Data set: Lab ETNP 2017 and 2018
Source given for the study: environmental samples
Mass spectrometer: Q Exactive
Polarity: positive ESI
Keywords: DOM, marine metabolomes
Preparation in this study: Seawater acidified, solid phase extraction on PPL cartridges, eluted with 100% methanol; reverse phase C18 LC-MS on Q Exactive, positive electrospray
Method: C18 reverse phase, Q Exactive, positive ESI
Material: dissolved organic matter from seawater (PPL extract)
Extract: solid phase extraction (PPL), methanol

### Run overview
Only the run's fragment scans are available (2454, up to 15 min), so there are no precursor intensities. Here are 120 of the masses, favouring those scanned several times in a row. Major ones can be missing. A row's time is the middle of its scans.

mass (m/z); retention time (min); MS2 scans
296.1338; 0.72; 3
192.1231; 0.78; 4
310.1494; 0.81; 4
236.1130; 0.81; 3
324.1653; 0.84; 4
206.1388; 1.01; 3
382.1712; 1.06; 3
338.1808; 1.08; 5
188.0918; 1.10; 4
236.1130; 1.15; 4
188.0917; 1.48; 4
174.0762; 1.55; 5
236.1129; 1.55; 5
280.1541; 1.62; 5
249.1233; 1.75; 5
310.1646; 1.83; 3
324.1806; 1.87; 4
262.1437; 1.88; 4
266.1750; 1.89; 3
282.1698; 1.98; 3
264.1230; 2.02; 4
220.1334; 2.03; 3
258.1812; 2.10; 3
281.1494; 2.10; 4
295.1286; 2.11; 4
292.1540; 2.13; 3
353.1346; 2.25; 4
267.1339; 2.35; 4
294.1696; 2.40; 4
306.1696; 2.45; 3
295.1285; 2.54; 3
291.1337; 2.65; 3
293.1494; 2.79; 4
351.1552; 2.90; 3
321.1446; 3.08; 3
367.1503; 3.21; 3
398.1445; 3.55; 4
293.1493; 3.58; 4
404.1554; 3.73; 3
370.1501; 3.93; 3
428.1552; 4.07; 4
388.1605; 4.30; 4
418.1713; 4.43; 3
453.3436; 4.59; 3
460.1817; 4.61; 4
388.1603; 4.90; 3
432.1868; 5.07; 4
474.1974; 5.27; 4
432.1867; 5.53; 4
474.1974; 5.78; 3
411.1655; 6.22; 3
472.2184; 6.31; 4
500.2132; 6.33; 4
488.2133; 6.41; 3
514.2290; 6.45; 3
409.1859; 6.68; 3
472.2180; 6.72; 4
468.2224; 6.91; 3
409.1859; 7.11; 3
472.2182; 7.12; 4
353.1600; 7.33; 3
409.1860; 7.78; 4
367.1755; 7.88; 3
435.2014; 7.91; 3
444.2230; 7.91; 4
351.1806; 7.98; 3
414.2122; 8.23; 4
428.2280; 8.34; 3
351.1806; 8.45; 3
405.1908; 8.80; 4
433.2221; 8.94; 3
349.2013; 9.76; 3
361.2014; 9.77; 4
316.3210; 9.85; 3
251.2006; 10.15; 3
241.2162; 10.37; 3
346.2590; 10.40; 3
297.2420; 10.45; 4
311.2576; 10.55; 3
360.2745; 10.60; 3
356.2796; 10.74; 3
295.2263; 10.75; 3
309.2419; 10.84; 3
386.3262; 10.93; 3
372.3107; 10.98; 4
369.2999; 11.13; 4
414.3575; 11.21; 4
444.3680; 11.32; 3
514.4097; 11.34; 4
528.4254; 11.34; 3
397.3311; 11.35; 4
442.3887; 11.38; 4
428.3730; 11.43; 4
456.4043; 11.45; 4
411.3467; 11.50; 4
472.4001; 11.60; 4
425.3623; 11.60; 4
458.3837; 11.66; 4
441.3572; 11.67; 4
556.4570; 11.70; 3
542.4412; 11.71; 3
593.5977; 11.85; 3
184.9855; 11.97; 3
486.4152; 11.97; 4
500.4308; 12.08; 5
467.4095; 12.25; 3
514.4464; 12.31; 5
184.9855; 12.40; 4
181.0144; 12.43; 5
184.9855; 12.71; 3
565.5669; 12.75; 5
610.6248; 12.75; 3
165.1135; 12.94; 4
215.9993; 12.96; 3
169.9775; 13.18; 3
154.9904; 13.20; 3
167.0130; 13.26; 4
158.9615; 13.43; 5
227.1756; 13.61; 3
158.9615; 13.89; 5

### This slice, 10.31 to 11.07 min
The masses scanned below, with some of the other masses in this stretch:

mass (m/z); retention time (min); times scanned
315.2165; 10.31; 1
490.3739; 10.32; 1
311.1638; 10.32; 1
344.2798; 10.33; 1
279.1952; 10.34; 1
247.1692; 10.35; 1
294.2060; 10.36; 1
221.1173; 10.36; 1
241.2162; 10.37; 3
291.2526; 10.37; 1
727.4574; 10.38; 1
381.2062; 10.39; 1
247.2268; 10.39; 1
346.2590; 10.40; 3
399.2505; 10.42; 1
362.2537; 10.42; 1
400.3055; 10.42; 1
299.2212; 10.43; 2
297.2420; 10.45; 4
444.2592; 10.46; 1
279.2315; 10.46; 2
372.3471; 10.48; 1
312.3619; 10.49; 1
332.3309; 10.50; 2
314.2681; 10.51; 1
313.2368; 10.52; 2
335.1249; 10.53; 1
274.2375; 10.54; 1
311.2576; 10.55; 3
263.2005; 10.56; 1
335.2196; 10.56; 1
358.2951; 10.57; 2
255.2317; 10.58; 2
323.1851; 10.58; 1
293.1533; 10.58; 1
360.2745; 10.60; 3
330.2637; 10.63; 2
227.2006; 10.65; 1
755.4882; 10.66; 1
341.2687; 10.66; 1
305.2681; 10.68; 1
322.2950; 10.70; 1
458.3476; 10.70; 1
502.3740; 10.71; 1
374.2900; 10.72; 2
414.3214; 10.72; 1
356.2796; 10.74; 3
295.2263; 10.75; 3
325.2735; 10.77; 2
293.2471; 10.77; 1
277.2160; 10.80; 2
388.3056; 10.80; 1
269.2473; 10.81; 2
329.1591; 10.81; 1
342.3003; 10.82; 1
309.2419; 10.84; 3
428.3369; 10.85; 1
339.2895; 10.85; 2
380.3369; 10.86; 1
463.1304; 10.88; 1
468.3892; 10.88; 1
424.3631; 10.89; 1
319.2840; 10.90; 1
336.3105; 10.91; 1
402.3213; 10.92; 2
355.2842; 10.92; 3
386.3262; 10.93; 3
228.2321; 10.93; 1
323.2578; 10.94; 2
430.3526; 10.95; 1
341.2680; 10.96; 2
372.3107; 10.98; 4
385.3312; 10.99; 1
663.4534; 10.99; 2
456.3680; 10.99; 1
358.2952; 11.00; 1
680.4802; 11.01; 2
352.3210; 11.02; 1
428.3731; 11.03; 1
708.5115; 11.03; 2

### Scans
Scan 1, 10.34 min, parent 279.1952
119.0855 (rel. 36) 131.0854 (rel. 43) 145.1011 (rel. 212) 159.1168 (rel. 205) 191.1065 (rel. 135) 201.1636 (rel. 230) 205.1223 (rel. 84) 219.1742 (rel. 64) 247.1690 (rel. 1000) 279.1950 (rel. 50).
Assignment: Ion formula C17H27O3+; adduct and structure open. (p = 1.00).
Annotated peaks: 131.0854: C10H11+ (loss of C7H16O3) | 145.1011: C11H13+ (loss of C6H14O3) | 159.1168: C12H15+ (loss of C5H12O3) | 191.1065: C12H15O2+ (loss of C5H12O) | 201.1636: C15H21+ (loss of C2H6O3) | 205.1223: C13H17O2+ (loss of C4H10O) | 219.1742: C15H23O+ (loss of C2H4O2) | 247.1690: C16H23O2+ (loss of CH4O) | 279.1950: C17H27O3+ (precursor)

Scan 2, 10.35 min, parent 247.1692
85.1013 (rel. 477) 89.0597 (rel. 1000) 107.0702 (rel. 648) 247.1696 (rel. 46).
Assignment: C16H23O2+; most likely C16H22O2 as [M+H]+. No structure assigned. (p = 0.89).
Annotated peaks: 85.1013: C6H13+ (loss of C10H10O2) | 247.1696: C16H23O2+ (precursor)

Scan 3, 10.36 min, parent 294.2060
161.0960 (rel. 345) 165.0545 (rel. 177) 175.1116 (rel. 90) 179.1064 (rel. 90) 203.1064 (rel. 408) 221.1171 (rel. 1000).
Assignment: Ion formula C17H28NO3+; adduct and structure open. (p = 1.00).
Annotated peaks: 161.0960: C11H13O+ (loss of C6H15NO2) | 165.0545: C9H9O3+ (loss of C8H19N) | 175.1116: C12H15O+ (loss of C5H13NO2) | 179.1064: C11H15O2+ (loss of C6H13NO) | 221.1171: C13H17O3+ (loss of C4H11N)

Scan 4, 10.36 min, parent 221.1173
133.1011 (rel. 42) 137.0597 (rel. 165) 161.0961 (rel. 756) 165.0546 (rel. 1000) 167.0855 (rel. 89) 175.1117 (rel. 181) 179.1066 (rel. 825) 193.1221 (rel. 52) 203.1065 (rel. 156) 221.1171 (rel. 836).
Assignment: Ion formula C13H17O3+; adduct and structure open. (p = 1.00).
Annotated peaks: 133.1011: C10H13+ (loss of C3H4O3) | 137.0597: C8H9O2+ (loss of C5H8O) | 161.0961: C11H13O+ (loss of C2H4O2) | 165.0546: C9H9O3+ (loss of C4H8) | 167.0855: C13H11+ (loss of 3 H2O) | 175.1117: C12H15O+ (loss of CH2O2) | 179.1066: C11H15O2+ (loss of C2H2O) | 193.1221: C12H17O2+ (loss of CO) | 203.1065: C13H15O2+ (loss of H2O) | 221.1171: C13H17O3+ (precursor)

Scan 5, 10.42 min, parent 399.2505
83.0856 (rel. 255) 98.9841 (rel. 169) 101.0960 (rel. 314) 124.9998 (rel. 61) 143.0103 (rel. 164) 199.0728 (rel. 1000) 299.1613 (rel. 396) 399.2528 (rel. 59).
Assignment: Tri(butoxyethyl)phosphate, C18H39O7P, [M+H]+, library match (level 2). SMILES C(C)CCOCCOP(=O)(OCCOCCCC)OCCOCCCC Stereochemistry is not determined.
Annotated peaks: 83.0856: C6H11+ | 98.9841: H4O4P+ | 101.0960: C6H13O+ | 124.9998: C2H6O4P+ | 143.0103: C2H8O5P+ | 199.0728: C6H16O5P+ | 299.1613: C12H28O6P+ (loss of C6H12O) | 399.2528: C18H40O7P+ (precursor)

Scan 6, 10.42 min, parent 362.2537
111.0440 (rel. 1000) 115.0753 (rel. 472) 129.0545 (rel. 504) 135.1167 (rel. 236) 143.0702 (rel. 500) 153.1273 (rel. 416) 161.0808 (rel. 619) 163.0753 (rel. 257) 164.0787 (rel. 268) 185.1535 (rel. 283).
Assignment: C18H36NO6+; most likely C18H32O6 as [M+NH4]+. No structure assigned. (p = 0.99). Class: Fatty Acyls.
Annotated peaks: 111.0440: C6H7O2+ | 115.0753: C6H11O2+ | 129.0545: C6H9O3+ | 135.1167: C10H15+ | 143.0702: C7H11O3+ | 153.1273: C10H17O+ | 161.0808: C7H13O4+ | 163.0753: C10H11O2+ | 185.1535: C11H21O2+ (loss of C7H15NO4)

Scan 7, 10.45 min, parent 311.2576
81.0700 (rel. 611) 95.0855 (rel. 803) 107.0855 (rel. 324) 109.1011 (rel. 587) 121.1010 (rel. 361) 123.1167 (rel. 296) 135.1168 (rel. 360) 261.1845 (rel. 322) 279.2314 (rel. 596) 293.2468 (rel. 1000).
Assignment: Level 3: related to FA 20:2, with +O -CH2 (+1.9793 Da). So [M+H]+ of C19H34O3. The scaffold is a hypothesis.
Annotated peaks: 81.0700: C6H9+ | 95.0855: C7H11+ | 107.0855: C8H11+ | 109.1011: C8H13+ | 121.1010: C9H13+ (loss of C10H22O3) | 123.1167: C9H15+ (loss of C10H20O3) | 135.1168: C10H15+ (loss of C9H20O3) | 293.2468: C19H33O2+ (loss of H2O)

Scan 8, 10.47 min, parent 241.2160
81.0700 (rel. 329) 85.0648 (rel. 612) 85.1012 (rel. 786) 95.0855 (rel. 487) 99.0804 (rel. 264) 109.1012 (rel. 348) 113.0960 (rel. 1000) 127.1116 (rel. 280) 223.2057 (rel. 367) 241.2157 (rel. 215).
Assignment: Ion formula C15H29O2+; adduct and structure open. May be an in-source fragment. (p = 1.00).
Annotated peaks: 81.0700: C6H9+ (loss of C9H20O2) | 85.0648: C5H9O+ (loss of C10H20O) | 85.1012: C6H13+ (loss of C9H16O2) | 95.0855: C7H11+ (loss of C8H18O2) | 99.0804: C6H11O+ (loss of C9H18O) | 109.1012: C8H13+ (loss of C7H16O2) | 113.0960: C7H13O+ (loss of C8H16O) | 127.1116: C8H15O+ (loss of C7H14O) | 223.2057: C15H27O+ (loss of H2O) | 241.2157: C15H29O2+ (precursor)

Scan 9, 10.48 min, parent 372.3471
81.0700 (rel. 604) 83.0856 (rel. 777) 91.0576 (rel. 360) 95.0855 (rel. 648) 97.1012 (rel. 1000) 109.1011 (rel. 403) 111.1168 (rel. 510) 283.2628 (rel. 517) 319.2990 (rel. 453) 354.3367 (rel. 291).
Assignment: Ion formula C22H46NO3+; adduct and structure open. (p = 1.00).
Annotated peaks: 81.0700: C6H9+ | 83.0856: C6H11+ | 95.0855: C7H11+ | 97.1012: C7H13+ | 109.1011: C8H13+ | 111.1168: C8H15+ | 283.2628: C18H35O2+ (loss of C4H11NO) | 319.2990: C22H39O+ (loss of 2 H2O + NH3) | 354.3367: C22H44NO2+ (loss of H2O)

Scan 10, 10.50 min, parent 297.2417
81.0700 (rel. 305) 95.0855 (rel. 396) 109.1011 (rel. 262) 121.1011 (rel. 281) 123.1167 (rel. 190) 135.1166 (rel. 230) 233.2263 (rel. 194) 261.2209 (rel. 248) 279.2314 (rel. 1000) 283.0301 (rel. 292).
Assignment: Ion formula C18H33O3+; adduct and structure open. (p = 1.00).
Annotated peaks: 81.0700: C6H9+ | 95.0855: C7H11+ | 109.1011: C8H13+ (loss of C10H20O3) | 121.1011: C9H13+ (loss of C9H20O3) | 123.1167: C9H15+ (loss of C9H18O3) | 135.1166: C10H15+ (loss of C8H18O3) | 233.2263: C17H29+ (loss of CH2O2 + H2O) | 261.2209: C18H29O+ (loss of 2 H2O) | 279.2314: C18H31O2+ (loss of H2O)

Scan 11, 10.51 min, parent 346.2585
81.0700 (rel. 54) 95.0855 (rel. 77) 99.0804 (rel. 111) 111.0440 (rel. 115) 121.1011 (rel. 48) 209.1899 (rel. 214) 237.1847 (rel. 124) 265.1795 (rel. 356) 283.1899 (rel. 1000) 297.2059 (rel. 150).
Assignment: C18H36NO5+; most likely C18H32O5 as [M+NH4]+. No structure assigned. (p = 0.99).
Annotated peaks: 81.0700: C6H9+ | 95.0855: C7H11+ | 99.0804: C6H11O+ | 111.0440: C6H7O2+ | 121.1011: C9H13+ | 209.1899: C14H25O+ (loss of C4H11NO4) | 237.1847: C15H25O2+ | 265.1795: C16H25O3+ | 283.1899: C16H27O4+ | 297.2059: C17H29O4+

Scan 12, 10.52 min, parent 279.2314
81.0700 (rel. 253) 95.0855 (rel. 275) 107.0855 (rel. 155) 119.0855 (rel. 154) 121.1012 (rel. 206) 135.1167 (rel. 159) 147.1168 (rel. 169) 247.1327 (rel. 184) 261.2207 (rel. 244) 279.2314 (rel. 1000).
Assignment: Ion formula C18H31O2+; adduct and structure open. (p = 1.00).
Annotated peaks: 81.0700: C6H9+ (loss of C12H22O2) | 95.0855: C7H11+ (loss of C11H20O2) | 107.0855: C8H11+ (loss of C10H20O2) | 119.0855: C9H11+ (loss of C9H20O2) | 121.1012: C9H13+ (loss of C9H18O2) | 135.1167: C10H15+ (loss of C8H16O2) | 147.1168: C11H15+ (loss of C7H16O2) | 261.2207: C18H29O+ (loss of H2O) | 279.2314: C18H31O2+ (precursor)

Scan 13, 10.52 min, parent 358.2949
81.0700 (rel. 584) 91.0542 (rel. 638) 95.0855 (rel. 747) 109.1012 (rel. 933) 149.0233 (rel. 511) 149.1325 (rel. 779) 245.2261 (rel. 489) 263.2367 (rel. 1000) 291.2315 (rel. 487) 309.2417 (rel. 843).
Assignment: C20H40NO4+; most likely C20H36O4 as [M+NH4]+. No structure assigned. (p = 0.97).
Annotated peaks: 81.0700: C6H9+ | 91.0542: C7H7+ | 95.0855: C7H11+ | 109.1012: C8H13+ | 149.1325: C11H17+ | 245.2261: C18H29+ | 263.2367: C18H31O+ | 291.2315: C19H31O2+ | 309.2417: C19H33O3+

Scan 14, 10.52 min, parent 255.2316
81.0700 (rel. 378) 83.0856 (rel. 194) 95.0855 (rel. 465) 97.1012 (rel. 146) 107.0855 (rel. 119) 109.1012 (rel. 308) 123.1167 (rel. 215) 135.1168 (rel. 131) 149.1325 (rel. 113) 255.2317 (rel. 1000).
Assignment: Ion formula C16H31O2+; adduct and structure open. (p = 1.00).
Annotated peaks: 81.0700: C6H9+ (loss of C10H22O2) | 83.0856: C6H11+ (loss of C10H20O2) | 95.0855: C7H11+ (loss of C9H20O2) | 97.1012: C7H13+ (loss of C9H18O2) | 107.0855: C8H11+ | 109.1012: C8H13+ (loss of C8H18O2) | 123.1167: C9H15+ (loss of C7H16O2) | 135.1168: C10H15+ | 255.2317: C16H31O2+ (precursor)

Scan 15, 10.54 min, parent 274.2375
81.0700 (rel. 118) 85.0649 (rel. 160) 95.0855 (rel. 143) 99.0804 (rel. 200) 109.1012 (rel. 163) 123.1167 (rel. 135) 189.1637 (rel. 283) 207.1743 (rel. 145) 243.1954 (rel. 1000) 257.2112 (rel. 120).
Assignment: Ion formula C15H32NO3+; adduct and structure open. (p = 1.00). Class: Fatty Acyls.
Annotated peaks: 81.0700: C6H9+ | 85.0649: C5H9O+ (loss of C10H23NO2) | 95.0855: C7H11+ | 99.0804: C6H11O+ (loss of C9H21NO2) | 109.1012: C8H13+ | 123.1167: C9H15+ | 189.1637: C14H21+ | 207.1743: C14H23O+ | 243.1954: C14H27O3+ (loss of CH5N) | 257.2112: C15H29O3+ (loss of NH3)

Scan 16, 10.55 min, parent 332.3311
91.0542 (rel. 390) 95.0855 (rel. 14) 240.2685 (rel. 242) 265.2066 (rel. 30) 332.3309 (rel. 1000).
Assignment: [M]+ of C23H42N: Benzyl-dimethyl-tetradecylammonium, CCCCCCCCCCCCCC[N+](C)(C)Cc1ccccc1, or an isomer much like it. (p = 0.96). Class: Benzene and substituted derivatives.
Annotated peaks: 91.0542: C7H7+ | 240.2685: C16H34N+ (loss of C7H8) | 332.3309: C23H42N+ (precursor)

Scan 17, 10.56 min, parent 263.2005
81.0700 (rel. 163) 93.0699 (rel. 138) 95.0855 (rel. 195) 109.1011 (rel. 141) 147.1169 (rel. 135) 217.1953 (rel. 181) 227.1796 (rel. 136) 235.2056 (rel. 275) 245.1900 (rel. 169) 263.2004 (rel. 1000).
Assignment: Ion formula C17H27O2+; adduct and structure open. (p = 1.00).
Annotated peaks: 81.0700: C6H9+ (loss of C11H18O2) | 93.0699: C7H9+ (loss of C10H18O2) | 95.0855: C7H11+ (loss of C10H16O2) | 109.1011: C8H13+ (loss of C9H14O2) | 147.1169: C11H15+ (loss of C6H12O2) | 217.1953: C16H25+ (loss of CH2O2) | 227.1796: C17H23+ (loss of 2 H2O) | 235.2056: C16H27O+ (loss of CO) | 245.1900: C17H25O+ (loss of H2O) | 263.2004: C17H27O2+ (precursor)

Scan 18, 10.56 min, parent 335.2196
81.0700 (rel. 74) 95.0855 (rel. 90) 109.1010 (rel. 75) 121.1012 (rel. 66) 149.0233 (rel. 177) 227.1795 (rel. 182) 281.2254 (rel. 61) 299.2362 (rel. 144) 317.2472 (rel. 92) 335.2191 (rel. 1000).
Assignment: C18H32NaO4+; most likely C18H32O4 as [M+Na]+. No structure assigned. (p = 0.93).
Annotated peaks: 81.0700: C6H9+ | 95.0855: C7H11+ | 109.1010: C8H13+ | 121.1012: C9H13+ | 227.1795: C17H23+ | 335.2191: C18H32NaO4+ (precursor)

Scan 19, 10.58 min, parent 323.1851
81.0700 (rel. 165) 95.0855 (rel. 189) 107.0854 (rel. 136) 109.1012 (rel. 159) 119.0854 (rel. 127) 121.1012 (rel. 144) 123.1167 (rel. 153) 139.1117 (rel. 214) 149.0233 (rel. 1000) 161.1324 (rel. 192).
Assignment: C18H27O5+; most likely C18H26O5 as [M+H]+. No structure assigned. (p = 0.95).
Annotated peaks: 81.0700: C6H9+ | 95.0855: C7H11+ | 107.0854: C8H11+ | 109.1012: C8H13+ | 119.0854: C9H11+ | 121.1012: C9H13+ | 123.1167: C9H15+ | 139.1117: C9H15O+ (loss of C9H12O4) | 149.0233: C8H5O3+ (loss of C10H22O2) | 161.1324: C12H17+ (loss of C6H10O5)

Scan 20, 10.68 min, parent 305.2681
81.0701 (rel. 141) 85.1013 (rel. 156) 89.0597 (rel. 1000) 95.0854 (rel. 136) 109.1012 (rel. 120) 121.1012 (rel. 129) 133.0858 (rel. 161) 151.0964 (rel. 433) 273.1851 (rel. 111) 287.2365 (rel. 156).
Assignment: [M+H]+ of C17H36O4; a weak lead is 2-[2-(2-undecoxyethoxy)ethoxy]ethanol, CCCCCCCCCCCOCCOCCOCCO or something close to it. (p = 0.64).
Annotated peaks: 81.0701: C6H9+ | 85.1013: C6H13+ | 95.0854: C7H11+ | 109.1012: C8H13+ | 121.1012: C9H13+ | 151.0964: C6H15O4+ (loss of C11H22)

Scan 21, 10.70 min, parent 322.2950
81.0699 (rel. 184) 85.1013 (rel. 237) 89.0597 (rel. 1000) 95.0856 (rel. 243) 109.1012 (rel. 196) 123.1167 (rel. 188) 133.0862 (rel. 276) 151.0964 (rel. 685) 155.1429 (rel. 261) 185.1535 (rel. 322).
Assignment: Elutes with scan 20, and the two masses fit one molecule, C17H36O4, as [M+H]+ there and [M+NH4]+ here. That would make the ion C17H40NO4+.
Chance of each structure for C17H36O4 [M+NH4]+: 2-[2-(2-undecoxyethoxy)ethoxy]ethanol, CCCCCCCCCCCOCCOCCOCCO 47% | none of these 53%
Annotated peaks: 81.0699: C6H9+ | 85.1013: C6H13+ | 95.0856: C7H11+ | 109.1012: C8H13+ | 123.1167: C9H15+ | 151.0964: C6H15O4+ (loss of C11H25N) | 155.1429: C10H19O+

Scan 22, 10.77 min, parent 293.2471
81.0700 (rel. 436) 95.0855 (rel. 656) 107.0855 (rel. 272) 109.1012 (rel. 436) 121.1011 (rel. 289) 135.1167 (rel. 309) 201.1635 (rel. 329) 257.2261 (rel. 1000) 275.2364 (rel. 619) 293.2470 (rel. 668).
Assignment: Ion formula C19H33O2+; adduct and structure open. (p = 1.00).
Annotated peaks: 81.0700: C6H9+ | 95.0855: C7H11+ (loss of C12H22O2) | 107.0855: C8H11+ (loss of C11H22O2) | 109.1012: C8H13+ (loss of C11H20O2) | 121.1011: C9H13+ (loss of C10H20O2) | 135.1167: C10H15+ (loss of C9H18O2) | 257.2261: C19H29+ (loss of 2 H2O) | 275.2364: C19H31O+ (loss of H2O) | 293.2470: C19H33O2+ (precursor)

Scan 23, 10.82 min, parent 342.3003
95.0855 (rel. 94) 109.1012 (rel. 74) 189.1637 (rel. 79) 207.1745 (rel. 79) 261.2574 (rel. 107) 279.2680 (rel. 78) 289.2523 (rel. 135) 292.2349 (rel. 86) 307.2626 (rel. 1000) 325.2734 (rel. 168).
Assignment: C20H40NO3+; most likely C20H36O3 as [M+NH4]+. No structure assigned. (p = 0.96).
Annotated peaks: 95.0855: C7H11+ | 109.1012: C8H13+ | 261.2574: C19H33+ | 279.2680: C19H35O+ (loss of CH5NO2) | 289.2523: C20H33O+ (loss of 2 H2O + NH3) | 307.2626: C20H35O2+ (loss of H2O + NH3) | 325.2734: C20H37O3+ (loss of NH3)

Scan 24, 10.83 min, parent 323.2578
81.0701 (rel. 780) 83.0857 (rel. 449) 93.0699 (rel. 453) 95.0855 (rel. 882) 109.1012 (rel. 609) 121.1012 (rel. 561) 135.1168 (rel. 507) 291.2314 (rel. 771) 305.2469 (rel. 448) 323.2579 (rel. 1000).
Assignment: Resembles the [M+H]+ spectrum of FA 20:2 (m/z 309.2788); the precursor differs by +O -H2. So [M+H]+ of C20H34O3. Probably CH2 oxidized to a carbonyl; the site is not known. Treat the relationship as a lead only.
Annotated peaks: 81.0701: C6H9+ | 83.0857: C6H11+ | 93.0699: C7H9+ | 95.0855: C7H11+ | 109.1012: C8H13+ | 121.1012: C9H13+ | 135.1168: C10H15+ (loss of C10H20O3) | 305.2469: C20H33O2+ (loss of H2O) | 323.2579: C20H35O3+ (precursor)

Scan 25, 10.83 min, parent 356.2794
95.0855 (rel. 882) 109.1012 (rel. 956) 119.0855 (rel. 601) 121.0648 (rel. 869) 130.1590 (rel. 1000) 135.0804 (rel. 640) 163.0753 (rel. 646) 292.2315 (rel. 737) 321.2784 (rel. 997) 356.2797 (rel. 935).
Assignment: C20H38NO4+; most likely C20H37NO4 as [M+H]+. No structure assigned. (p = 0.84).
Annotated peaks: 95.0855: C7H11+ | 109.1012: C8H13+ | 119.0855: C9H11+ | 121.0648: C8H9O+ | 130.1590: C8H20N+ | 135.0804: C9H11O+ | 163.0753: C10H11O2+ | 356.2797: C20H38NO4+ (precursor)

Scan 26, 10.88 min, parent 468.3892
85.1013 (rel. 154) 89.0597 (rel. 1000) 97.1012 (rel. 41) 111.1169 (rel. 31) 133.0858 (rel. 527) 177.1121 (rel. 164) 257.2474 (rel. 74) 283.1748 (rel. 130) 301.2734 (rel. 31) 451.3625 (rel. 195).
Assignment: C24H54NO7+; most likely C24H50O7 as [M+NH4]+. No structure assigned. (p = 0.81). Class: Organooxygen compounds.
Chance of each structure for C24H50O7 [M+NH4]+: Hexaethylene glycol monododecyl ether, CCCCCCCCCCCCOCCOCCOCCOCCOCCOCCO 38% | CCCCCCCCCCC(C)OCCOCCOCCOCCOCCOCCO (in silico) 5% | none of these 57%
Annotated peaks: 85.1013: C6H13+ | 97.1012: C7H13+ | 257.2474: C16H33O2+ | 283.1748: C12H27O7+ (loss of C12H27N) | 451.3625: C24H51O7+ (loss of NH3)

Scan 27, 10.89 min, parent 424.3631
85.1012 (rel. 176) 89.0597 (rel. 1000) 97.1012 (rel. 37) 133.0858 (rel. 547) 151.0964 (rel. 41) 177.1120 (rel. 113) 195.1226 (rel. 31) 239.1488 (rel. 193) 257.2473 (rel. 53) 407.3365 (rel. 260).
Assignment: [M+NH4]+ of C22H46O6; probably Laureth-5, CCCCCCCCCCCCOCCOCCOCCOCCOCCO or a near isomer. (p = 0.82). Class: Organooxygen compounds.
Annotated peaks: 85.1012: C6H13+ | 151.0964: C6H15O4+ | 239.1488: C10H23O6+ (loss of C12H27N) | 407.3365: C22H47O6+ (loss of NH3)

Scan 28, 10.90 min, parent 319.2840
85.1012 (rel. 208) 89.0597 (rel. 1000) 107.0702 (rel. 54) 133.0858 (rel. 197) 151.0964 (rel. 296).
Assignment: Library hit: Triethylene Glycol Monododecyl Ether; C18H38O4; [M+H]+; CCCCCCCCCCCCOCCOCCOCCO. Chain, branch and double-bond positions are not determined.
Annotated peaks: 85.1012: C6H13+ | 107.0702: C4H11O3+ | 151.0964: C6H15O4+ (loss of C12H24)

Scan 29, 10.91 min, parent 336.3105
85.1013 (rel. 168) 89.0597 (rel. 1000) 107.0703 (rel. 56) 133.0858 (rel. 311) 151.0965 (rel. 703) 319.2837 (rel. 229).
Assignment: Comes out with scan 28, and together they fit one molecule, C18H38O4, as [M+H]+ there and [M+NH4]+ here. [M+NH4]+ of C18H38O4; probably Triethylene Glycol Monododecyl Ether, CCCCCCCCCCCCOCCOCCOCCO or a near isomer. (p = 0.72). Class: Organooxygen compounds.
Annotated peaks: 85.1013: C6H13+ | 107.0703: C4H11O3+ | 151.0965: C6H15O4+ (loss of C12H27N) | 319.2837: C18H39O4+ (loss of NH3)

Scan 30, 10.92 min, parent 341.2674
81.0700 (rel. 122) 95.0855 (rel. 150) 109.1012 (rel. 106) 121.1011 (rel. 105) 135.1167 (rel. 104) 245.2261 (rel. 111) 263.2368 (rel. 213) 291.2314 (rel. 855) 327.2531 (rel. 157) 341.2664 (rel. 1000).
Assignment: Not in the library, but it fragments like Nephromopsic acid (CCCCCCCCCCCCCC1OC(=O)C(C)C1C(=O)O) offset by +14.0157 = +CH2. Ion C20H37O4+, neutral C20H36O4. The formula is firmer than the structure.
Annotated peaks: 81.0700: C6H9+ | 95.0855: C7H11+ | 109.1012: C8H13+ | 121.1011: C9H13+ | 135.1167: C10H15+ | 245.2261: C18H29+ | 263.2368: C18H31O+ (loss of C2H6O3) | 291.2314: C19H31O2+ | 341.2664: C20H37O4+ (precursor)

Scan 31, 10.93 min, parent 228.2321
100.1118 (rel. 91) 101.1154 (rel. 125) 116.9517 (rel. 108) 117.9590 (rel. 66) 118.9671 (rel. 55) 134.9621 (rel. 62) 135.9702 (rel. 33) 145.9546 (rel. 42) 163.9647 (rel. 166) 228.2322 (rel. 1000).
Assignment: Ion formula C14H30NO+; adduct and structure open. This scan alone may not settle the call.

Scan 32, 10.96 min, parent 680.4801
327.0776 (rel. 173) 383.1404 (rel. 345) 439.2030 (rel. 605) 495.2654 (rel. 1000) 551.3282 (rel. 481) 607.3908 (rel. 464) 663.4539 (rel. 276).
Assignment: [M+NH4]+ of C42H63O4P, probably Tris(2,4-di-tert-butylphenyl)phosphate, CC(C)(C)c1ccc(OP(=O)(Oc2ccc(C(C)(C)C)cc2C(C)(C)C)Oc2ccc(C(C)(C)C)cc2C(C)(C)C)c(C(C)(C)C)c1. (p = 0.84).
Chance of each structure for C42H63O4P [M+NH4]+: Tris(2,4-di-tert-butylphenyl)phosphate, CC(C)(C)c1ccc(OP(=O)(Oc2ccc(C(C)(C)C)cc2C(C)(C)C)Oc2ccc(C(C)(C)C)cc2C(C)(C)C)c(C(C)(C)C)c1 84% | none of these 16%
Annotated peaks: 327.0776: C18H16O4P+ | 383.1404: C22H24O4P+ | 439.2030: C26H32O4P+ | 495.2654: C30H40O4P+ (loss of C12H27N) | 551.3282: C34H48O4P+ (loss of C8H19N) | 607.3908: C38H56O4P+ (loss of C4H11N) | 663.4539: C42H64O4P+ (loss of NH3)

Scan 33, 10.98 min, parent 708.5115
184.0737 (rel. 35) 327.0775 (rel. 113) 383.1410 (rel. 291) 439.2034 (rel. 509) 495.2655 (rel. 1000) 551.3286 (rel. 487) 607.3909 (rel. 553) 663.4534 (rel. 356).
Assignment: Losses from the precursor: C2H7N to 663.4534. Formula candidates: C44H71NO4P+, score 0.08. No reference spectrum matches.

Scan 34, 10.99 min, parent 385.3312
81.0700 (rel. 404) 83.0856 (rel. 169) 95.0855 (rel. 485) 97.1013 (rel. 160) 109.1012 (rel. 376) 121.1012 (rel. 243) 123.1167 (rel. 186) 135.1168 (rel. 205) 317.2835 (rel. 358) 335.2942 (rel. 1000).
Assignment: C23H45O4+; most likely C23H44O4 as [M+H]+. No structure assigned. (p = 0.81).
Annotated peaks: 81.0700: C6H9+ | 83.0856: C6H11+ | 95.0855: C7H11+ | 97.1013: C7H13+ | 109.1012: C8H13+ | 121.1012: C9H13+ | 123.1167: C9H15+ | 135.1168: C10H15+ | 317.2835: C22H37O+ | 335.2942: C22H39O2+

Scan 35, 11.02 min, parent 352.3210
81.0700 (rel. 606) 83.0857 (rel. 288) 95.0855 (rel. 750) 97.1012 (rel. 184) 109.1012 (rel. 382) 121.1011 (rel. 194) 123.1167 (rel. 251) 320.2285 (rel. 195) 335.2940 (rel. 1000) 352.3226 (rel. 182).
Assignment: Tentatively the lipid FA 22:3 (C22H38O2, [M+NH4]+). (p = 0.54).
Annotated peaks: 81.0700: C6H9+ | 83.0857: C6H11+ | 95.0855: C7H11+ | 97.1012: C7H13+ | 109.1012: C8H13+ | 121.1011: C9H13+ | 123.1167: C9H15+ | 335.2940: C22H39O2+ (loss of NH3) | 352.3226: C22H42NO2+ (precursor)

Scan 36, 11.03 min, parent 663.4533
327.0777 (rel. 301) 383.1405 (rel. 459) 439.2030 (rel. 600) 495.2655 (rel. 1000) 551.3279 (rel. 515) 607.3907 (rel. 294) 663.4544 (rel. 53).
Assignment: Comes out with scan 32, and the two masses fit one molecule, C42H63O4P, as [M+NH4]+ there and [M+H]+ here. [M+H]+ of C42H63O4P, probably Tris(2,4-di-tert-butylphenyl)phosphate, CC(C)(C)c1ccc(OP(=O)(Oc2ccc(C(C)(C)C)cc2C(C)(C)C)Oc2ccc(C(C)(C)C)cc2C(C)(C)C)c(C(C)(C)C)c1. (p = 0.77).
Chance of each structure for C42H63O4P [M+H]+: Tris(2,4-di-tert-butylphenyl)phosphate, CC(C)(C)c1ccc(OP(=O)(Oc2ccc(C(C)(C)C)cc2C(C)(C)C)Oc2ccc(C(C)(C)C)cc2C(C)(C)C)c(C(C)(C)C)c1 77% | tris(3,5-ditert-butylphenyl) phosphate, CC(C)(C)c1cc(OP(=O)(Oc2cc(C(C)(C)C)cc(C(C)(C)C)c2)Oc2cc(C(C)(C)C)cc(C(C)(C)C)c2)cc(C(C)(C)C)c1 4% | none of these 19%
Annotated peaks: 327.0777: C18H16O4P+ | 383.1405: C22H24O4P+ | 439.2030: C26H32O4P+ | 495.2655: C30H40O4P+ (loss of C12H24) | 551.3279: C34H48O4P+ (loss of C8H16) | 607.3907: C38H56O4P+ (loss of C4H8) | 663.4544: C42H64O4P+ (precursor)

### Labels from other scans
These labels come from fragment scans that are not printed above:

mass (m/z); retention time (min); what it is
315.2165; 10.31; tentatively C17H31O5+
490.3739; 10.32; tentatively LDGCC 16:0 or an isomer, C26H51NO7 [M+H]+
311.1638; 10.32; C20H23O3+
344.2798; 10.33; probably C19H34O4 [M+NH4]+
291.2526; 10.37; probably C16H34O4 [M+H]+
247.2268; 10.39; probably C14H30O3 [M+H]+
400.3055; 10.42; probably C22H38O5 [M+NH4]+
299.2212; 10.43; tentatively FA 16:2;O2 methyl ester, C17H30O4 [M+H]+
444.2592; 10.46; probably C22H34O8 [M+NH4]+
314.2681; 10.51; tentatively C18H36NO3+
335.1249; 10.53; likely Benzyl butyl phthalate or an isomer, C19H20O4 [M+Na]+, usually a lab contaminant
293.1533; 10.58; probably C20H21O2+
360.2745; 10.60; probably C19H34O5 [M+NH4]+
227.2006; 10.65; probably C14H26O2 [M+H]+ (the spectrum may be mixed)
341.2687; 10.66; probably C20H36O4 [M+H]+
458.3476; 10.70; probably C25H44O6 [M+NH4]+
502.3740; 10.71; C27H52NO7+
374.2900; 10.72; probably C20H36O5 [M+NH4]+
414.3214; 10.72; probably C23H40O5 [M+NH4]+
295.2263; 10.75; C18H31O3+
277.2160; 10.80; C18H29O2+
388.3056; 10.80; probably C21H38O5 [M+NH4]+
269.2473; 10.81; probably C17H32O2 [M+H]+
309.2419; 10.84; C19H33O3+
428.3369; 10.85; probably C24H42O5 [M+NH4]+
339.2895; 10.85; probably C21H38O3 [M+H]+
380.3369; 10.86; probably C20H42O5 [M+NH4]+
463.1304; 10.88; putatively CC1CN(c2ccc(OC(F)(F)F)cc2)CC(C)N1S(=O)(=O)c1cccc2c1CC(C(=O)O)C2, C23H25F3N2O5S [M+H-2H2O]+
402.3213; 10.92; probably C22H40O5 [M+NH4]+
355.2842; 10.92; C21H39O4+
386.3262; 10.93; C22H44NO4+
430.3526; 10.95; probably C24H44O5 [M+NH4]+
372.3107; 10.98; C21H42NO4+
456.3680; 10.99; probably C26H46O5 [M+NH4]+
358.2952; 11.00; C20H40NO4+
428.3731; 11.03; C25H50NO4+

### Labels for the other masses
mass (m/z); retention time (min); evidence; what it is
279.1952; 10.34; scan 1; C17H27O3+
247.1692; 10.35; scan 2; probably C16H22O2 [M+H]+
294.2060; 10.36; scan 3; C17H28NO3+
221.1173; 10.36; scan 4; C13H17O3+
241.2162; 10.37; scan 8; C15H29O2+
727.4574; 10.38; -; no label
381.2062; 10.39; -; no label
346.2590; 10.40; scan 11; probably C18H32O5 [M+NH4]+
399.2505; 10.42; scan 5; putatively Tri(butoxyethyl)phosphate, C18H39O7P [M+H]+, usually a lab contaminant
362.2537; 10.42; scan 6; probably C18H32O6 [M+NH4]+
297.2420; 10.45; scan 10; C18H33O3+
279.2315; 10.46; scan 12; C18H31O2+
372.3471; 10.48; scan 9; C22H46NO3+
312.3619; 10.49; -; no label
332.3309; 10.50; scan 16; Benzyl-dimethyl-tetradecylammonium or an isomer, C23H42N [M]+, usually a lab contaminant
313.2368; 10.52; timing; probably [M+H]+ of the molecule that gives 335.2196 (C18H32O4)
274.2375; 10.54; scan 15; C15H32NO3+
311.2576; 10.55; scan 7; probably C19H34O3 [M+H]+
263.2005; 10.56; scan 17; C17H27O2+
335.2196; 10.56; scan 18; probably C18H32O4 [M+Na]+
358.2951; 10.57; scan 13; probably C20H36O4 [M+NH4]+
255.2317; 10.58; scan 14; C16H31O2+
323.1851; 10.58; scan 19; probably C18H26O5 [M+H]+
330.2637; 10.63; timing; probably [M+NH4]+ of the molecule that gives 335.2196 (C18H32O4)
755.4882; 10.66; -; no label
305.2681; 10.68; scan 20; tentatively 2-[2-(2-undecoxyethoxy)ethoxy]ethanol or an isomer, C17H36O4 [M+H]+, usually a lab contaminant
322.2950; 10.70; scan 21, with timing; probably [M+NH4]+ of the molecule that gives 305.2681 (tentatively 2-[2-(2-undecoxyethoxy)ethoxy]ethanol or an isomer), usually a lab contaminant
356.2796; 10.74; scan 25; probably C20H37NO4 [M+H]+
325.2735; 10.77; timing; probably [M+H]+ of the molecule that gives 342.3003 (C20H36O3)
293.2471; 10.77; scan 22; C19H33O2+
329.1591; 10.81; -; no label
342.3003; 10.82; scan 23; probably C20H36O3 [M+NH4]+
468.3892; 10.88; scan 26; probably C24H50O7 [M+NH4]+
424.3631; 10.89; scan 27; likely Laureth-5 or an isomer, C22H46O6 [M+NH4]+, usually a lab contaminant
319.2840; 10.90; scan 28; putatively Triethylene Glycol Monododecyl Ether or an isomer, C18H38O4 [M+H]+, usually a lab contaminant
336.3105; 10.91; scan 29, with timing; probably [M+NH4]+ of the molecule that gives 319.2840 (putatively Triethylene Glycol Monododecyl Ether or an isomer), usually a lab contaminant
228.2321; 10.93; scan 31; probably C14H30NO+
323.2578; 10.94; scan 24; probably C20H34O3 [M+H]+
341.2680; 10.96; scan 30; C20H37O4+
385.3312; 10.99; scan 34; probably C23H44O4 [M+H]+
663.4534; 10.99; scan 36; likely Tris(2,4-di-tert-butylphenyl)phosphate, C42H63O4P [M+H]+, usually a lab contaminant
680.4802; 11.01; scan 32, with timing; probably [M+NH4]+ of the molecule that gives 663.4534 (likely Tris(2,4-di-tert-butylphenyl)phosphate), usually a lab contaminant
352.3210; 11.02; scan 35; tentatively FA 22:3, C22H38O2 [M+NH4]+
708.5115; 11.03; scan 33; no label

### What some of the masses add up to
- At 10.56 min, 3 masses probably come from one molecule, C18H32O4: 335.2196 [M+Na]+, 313.2368 [M+H]+ and 330.2637 [M+NH4]+.
- At 10.68 min, 2 masses probably come from one molecule, tentatively 2-[2-(2-undecoxyethoxy)ethoxy]ethanol or an isomer (C17H36O4), usually a lab contaminant: 305.2681 [M+H]+ and 322.2950 [M+NH4]+.
- At 10.82 min, 2 masses probably come from one molecule, C20H36O3: 342.3003 [M+NH4]+ and 325.2735 [M+H]+.
- At 10.90 min, 2 masses probably come from one molecule, putatively Triethylene Glycol Monododecyl Ether or an isomer (C18H38O4), usually a lab contaminant: 319.2840 [M+H]+ and 336.3105 [M+NH4]+.
- At 10.99 min, 2 masses probably come from one molecule, likely Tris(2,4-di-tert-butylphenyl)phosphate (C42H63O4P), usually a lab contaminant: 663.4534 [M+H]+ and 680.4802 [M+NH4]+.